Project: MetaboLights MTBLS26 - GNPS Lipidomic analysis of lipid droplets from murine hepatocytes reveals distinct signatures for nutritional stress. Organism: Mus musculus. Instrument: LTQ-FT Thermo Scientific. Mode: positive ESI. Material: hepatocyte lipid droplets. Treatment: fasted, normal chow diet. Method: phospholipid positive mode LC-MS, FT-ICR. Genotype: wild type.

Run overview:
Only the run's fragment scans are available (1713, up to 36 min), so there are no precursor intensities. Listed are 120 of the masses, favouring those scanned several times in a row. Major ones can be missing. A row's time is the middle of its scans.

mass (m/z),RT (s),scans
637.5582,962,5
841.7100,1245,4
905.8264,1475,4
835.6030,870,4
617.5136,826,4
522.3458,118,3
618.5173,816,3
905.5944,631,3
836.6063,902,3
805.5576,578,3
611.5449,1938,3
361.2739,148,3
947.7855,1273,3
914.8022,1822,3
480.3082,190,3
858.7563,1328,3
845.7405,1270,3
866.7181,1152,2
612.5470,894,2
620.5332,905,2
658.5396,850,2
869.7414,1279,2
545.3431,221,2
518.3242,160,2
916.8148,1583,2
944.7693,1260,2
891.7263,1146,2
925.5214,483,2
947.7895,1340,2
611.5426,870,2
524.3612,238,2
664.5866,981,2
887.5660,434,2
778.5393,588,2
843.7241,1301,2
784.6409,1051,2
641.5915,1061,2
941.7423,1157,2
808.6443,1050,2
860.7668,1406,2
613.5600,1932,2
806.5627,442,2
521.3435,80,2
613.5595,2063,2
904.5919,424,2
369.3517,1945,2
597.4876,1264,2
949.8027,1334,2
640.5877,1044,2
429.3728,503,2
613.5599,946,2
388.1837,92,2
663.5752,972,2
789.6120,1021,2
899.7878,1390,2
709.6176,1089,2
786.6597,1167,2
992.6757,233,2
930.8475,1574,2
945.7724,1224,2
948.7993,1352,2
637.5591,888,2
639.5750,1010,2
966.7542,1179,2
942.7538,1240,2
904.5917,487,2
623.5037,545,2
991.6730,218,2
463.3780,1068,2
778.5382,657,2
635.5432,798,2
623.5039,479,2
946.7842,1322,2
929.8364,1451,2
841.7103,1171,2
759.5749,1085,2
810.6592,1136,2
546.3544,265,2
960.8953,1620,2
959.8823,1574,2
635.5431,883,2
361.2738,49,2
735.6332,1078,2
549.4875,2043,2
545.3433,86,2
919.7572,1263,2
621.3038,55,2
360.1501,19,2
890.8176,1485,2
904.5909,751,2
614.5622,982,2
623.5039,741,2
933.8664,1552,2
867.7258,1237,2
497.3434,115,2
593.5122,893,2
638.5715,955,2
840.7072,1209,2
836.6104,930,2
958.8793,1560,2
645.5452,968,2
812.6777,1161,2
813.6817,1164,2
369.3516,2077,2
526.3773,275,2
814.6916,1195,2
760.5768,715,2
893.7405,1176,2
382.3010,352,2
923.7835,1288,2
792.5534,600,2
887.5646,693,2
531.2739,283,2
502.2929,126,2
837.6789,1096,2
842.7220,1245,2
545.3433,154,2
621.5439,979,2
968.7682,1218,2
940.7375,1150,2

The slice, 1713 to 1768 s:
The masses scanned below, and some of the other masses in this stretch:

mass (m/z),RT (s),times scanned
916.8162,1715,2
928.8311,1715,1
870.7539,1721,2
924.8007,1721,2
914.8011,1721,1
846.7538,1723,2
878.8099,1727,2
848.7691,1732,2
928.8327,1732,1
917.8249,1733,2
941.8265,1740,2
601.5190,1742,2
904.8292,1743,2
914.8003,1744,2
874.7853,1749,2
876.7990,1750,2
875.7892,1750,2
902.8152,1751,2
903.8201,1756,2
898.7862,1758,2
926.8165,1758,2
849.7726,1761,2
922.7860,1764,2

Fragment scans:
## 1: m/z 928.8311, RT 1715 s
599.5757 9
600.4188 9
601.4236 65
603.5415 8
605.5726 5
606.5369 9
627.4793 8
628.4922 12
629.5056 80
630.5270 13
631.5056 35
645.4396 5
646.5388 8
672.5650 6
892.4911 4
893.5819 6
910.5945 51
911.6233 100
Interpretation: Ion formula probably C59H110NO6+. Some main peaks are unassigned, so the spectrum may be mixed.

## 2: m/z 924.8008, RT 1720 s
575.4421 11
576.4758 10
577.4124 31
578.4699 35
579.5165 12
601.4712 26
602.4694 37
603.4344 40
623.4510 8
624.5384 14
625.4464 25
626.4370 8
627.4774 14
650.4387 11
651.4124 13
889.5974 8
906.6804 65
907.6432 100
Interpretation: Ion formula probably C59H106NO6+. Some main peaks are unassigned, so the spectrum may be mixed.

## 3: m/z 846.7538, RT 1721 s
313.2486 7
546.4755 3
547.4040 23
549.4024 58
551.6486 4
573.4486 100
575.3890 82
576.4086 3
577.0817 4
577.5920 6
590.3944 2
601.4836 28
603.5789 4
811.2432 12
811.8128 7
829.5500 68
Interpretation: Ion formula probably C53H100NO6+. This scan alone may not settle the call. Some main peaks are unassigned, so the spectrum may be mixed.

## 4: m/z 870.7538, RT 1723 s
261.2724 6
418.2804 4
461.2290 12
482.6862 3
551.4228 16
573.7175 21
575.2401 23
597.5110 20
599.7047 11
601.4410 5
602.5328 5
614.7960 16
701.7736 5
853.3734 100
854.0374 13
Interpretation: Ion formula probably C53H101NNaO6+. Another ion of the same compound would help confirm this. Some main peaks are unassigned, so the spectrum may be mixed.

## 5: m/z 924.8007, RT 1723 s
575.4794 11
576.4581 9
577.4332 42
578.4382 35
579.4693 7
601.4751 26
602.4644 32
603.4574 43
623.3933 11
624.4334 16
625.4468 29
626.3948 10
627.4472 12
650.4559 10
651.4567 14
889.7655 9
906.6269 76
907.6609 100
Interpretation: Ion formula probably C59H106NO6+. Some main peaks are unassigned, so the spectrum may be mixed.

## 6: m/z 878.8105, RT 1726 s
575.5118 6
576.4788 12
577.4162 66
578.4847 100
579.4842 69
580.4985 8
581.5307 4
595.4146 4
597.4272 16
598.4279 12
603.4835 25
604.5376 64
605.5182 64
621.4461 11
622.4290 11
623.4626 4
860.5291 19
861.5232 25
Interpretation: Ion formula probably C55H108NO6+. This scan alone may not settle the call. Some main peaks are unassigned, so the spectrum may be mixed.

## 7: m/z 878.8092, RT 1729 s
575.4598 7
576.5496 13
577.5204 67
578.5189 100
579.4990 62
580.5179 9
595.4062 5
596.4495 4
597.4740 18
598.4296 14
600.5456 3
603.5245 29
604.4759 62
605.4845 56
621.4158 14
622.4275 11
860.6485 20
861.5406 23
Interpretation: Ion formula probably C55H108NO6+. Some main peaks are unassigned, so the spectrum may be mixed.

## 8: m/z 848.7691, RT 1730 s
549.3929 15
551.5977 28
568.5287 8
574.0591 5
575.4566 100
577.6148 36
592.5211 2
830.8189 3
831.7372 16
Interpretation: Ion formula probably C53H102NO6+. This scan alone may not settle the call. Some main peaks are unassigned, so the spectrum may be mixed.

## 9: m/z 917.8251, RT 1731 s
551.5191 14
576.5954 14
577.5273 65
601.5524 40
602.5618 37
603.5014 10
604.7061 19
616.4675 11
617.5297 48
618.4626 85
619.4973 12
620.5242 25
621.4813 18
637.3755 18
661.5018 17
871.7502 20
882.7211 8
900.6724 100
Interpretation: Ion formula probably C57H109N2O6+. Another ion of the same compound would help confirm this. Confidence 0.62.
Peak assignments: 621.4813 C36H65N2O6+ | 620.5242 C38H70NO5+ | 619.4973 C38H67O6+ | 617.5297 C38H69N2O4+ | 603.5014 C38H67O5+ | 577.5273 C36H69N2O3+ | 551.5191 C34H67N2O3+

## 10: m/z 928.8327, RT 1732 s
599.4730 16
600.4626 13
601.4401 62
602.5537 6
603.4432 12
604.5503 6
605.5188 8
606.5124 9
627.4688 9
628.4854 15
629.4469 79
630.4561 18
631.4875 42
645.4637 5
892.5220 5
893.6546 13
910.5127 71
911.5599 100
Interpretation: Ion formula probably C59H110NO6+. Some main peaks are unassigned, so the spectrum may be mixed.

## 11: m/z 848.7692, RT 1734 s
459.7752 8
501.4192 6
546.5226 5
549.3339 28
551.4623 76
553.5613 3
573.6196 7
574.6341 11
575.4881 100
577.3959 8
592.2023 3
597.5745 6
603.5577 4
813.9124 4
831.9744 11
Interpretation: Ion formula probably C53H102NO6+. This scan alone may not settle the call. Confidence 0.72.
Peak assignments: 603.5577 C36H75O6+ | 574.6341 C40H80N+ | 551.4623 C34H63O5+ | 546.5226 C36H68NO2+ | 501.4192 C29H57O6+

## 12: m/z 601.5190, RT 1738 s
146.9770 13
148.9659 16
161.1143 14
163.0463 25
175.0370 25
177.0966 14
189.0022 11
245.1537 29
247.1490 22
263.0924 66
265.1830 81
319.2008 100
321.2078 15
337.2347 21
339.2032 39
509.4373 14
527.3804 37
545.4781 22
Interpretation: Ion formula probably C39H69O4+. Some main peaks are unassigned, so the spectrum may be mixed.

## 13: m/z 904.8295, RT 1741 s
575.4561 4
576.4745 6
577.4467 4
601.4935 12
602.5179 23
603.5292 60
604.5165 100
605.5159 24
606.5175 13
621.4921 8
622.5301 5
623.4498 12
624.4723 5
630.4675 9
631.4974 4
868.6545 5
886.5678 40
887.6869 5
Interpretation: Ion formula probably C57H110NO6+. This scan alone may not settle the call. Some main peaks are unassigned, so the spectrum may be mixed.

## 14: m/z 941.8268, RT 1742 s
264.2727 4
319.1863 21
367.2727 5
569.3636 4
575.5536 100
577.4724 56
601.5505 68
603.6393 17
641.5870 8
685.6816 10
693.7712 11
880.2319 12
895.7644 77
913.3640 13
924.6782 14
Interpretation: Ion formula probably C59H109N2O6+. Another ion of the same compound would help confirm this. Confidence 0.62.
Peak assignments: 603.6393 C42H83O+ | 367.2727 C24H35N2O+ | 319.1863 C14H27N2O6+

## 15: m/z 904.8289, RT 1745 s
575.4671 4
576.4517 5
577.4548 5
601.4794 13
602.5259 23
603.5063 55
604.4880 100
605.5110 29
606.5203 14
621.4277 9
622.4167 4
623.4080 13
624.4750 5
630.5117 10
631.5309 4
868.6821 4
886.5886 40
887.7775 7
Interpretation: Ion formula probably C57H110NO6+. This scan alone may not settle the call. Some main peaks are unassigned, so the spectrum may be mixed.

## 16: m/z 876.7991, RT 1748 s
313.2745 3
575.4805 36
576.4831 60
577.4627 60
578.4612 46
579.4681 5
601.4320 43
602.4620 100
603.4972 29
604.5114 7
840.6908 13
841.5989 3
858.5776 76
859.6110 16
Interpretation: Ion formula probably C55H106NO6+. This scan alone may not settle the call. Some main peaks are unassigned, so the spectrum may be mixed.

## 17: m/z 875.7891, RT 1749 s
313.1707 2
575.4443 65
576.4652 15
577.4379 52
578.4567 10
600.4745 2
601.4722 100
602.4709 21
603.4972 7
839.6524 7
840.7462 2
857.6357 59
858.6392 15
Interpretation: Ion formula probably C55H104NO6+. What was isolated is the M+1 isotope of that ion.

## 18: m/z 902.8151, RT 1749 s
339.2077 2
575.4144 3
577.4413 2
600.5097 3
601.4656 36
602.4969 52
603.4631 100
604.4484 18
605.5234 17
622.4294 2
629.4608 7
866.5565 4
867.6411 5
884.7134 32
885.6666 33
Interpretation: Ion formula probably C57H108NO6+. This scan alone may not settle the call. Some main peaks are unassigned, so the spectrum may be mixed.

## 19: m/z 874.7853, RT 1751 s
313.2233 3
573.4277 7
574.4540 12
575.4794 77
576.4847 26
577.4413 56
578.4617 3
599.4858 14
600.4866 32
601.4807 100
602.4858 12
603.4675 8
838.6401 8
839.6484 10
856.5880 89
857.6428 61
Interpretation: Ion formula probably C55H104NO6+. This scan alone may not settle the call. Some main peaks are unassigned, so the spectrum may be mixed.

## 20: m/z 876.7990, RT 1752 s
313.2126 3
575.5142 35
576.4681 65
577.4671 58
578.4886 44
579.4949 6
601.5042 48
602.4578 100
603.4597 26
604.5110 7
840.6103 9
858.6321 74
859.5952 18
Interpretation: Ion formula probably C55H106NO6+. This scan alone may not settle the call. Some main peaks are unassigned, so the spectrum may be mixed.

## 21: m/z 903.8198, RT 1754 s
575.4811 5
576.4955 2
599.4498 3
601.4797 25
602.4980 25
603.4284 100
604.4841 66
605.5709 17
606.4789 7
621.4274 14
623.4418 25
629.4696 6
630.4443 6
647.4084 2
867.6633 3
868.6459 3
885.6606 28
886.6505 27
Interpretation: Ion formula probably C57H108NO6+. What was isolated is the M+1 isotope of that ion.

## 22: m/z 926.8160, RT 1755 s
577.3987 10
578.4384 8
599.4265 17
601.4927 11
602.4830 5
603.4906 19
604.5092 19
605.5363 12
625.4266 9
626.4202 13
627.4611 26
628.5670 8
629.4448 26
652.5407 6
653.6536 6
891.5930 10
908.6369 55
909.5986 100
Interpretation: Ion formula probably C59H108NO6+. Some main peaks are unassigned, so the spectrum may be mixed.

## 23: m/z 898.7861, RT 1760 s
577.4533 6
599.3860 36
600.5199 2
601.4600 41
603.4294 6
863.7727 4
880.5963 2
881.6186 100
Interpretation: Ion formula probably C57H104NO6+. Some main peaks are unassigned, so the spectrum may be mixed.

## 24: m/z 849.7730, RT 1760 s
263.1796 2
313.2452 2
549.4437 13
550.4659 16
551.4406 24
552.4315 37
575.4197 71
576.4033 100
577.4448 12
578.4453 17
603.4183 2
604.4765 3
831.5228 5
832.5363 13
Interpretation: Ion formula probably C53H102NO6+. What was isolated is the M+1 isotope of that ion.

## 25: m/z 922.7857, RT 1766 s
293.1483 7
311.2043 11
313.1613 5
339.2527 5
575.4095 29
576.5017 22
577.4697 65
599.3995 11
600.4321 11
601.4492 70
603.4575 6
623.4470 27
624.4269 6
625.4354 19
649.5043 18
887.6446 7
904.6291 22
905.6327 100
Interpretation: Ion formula probably C59H104NO6+. Some main peaks are unassigned, so the spectrum may be mixed.

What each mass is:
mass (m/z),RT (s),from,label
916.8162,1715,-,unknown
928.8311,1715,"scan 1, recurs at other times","tentatively C59H110NO6+ (the spectrum may be mixed) (perhaps background, or a peak's tail)"
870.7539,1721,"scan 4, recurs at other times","tentatively C53H101NNaO6+ (the spectrum may be mixed) (perhaps background, or a peak's tail)"
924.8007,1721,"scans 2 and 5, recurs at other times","tentatively C59H106NO6+ (the spectrum may be mixed) (perhaps background, or a peak's tail)"
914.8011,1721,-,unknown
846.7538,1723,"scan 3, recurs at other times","tentatively C53H100NO6+ (the spectrum may be mixed) (perhaps background, or a peak's tail)"
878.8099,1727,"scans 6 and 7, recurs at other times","tentatively C55H108NO6+ (the spectrum may be mixed) (perhaps background, or a peak's tail)"
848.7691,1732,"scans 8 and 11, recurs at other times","tentatively C53H102NO6+ (the spectrum may be mixed) (perhaps background, or a peak's tail)"
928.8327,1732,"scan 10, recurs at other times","tentatively C59H110NO6+ (the spectrum may be mixed) (perhaps background, or a peak's tail)"
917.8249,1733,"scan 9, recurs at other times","tentatively C57H109N2O6+ (perhaps background, or a peak's tail)"
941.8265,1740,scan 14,tentatively C59H109N2O6+
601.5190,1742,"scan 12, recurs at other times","tentatively C39H69O4+ (the spectrum may be mixed) (perhaps background, or a peak's tail)"
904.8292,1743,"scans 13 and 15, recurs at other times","tentatively C57H110NO6+ (the spectrum may be mixed) (perhaps background, or a peak's tail)"
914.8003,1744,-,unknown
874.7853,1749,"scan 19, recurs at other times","tentatively C55H104NO6+ (the spectrum may be mixed) (perhaps background, or a peak's tail)"
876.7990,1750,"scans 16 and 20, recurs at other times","tentatively C55H106NO6+ (the spectrum may be mixed) (perhaps background, or a peak's tail)"
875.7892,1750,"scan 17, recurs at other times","perhaps an isotope peak of C55H104NO6+ (perhaps background, or a peak's tail)"
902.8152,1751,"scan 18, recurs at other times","tentatively C57H108NO6+ (the spectrum may be mixed) (perhaps background, or a peak's tail)"
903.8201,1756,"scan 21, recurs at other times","perhaps an isotope peak of C57H108NO6+ (perhaps background, or a peak's tail)"
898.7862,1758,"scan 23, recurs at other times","tentatively C57H104NO6+ (the spectrum may be mixed) (perhaps background, or a peak's tail)"
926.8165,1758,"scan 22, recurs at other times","tentatively C59H108NO6+ (the spectrum may be mixed) (perhaps background, or a peak's tail)"
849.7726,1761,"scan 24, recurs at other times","perhaps an isotope peak of C53H102NO6+ (perhaps background, or a peak's tail)"
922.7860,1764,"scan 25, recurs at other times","tentatively C59H104NO6+ (the spectrum may be mixed) (perhaps background, or a peak's tail)"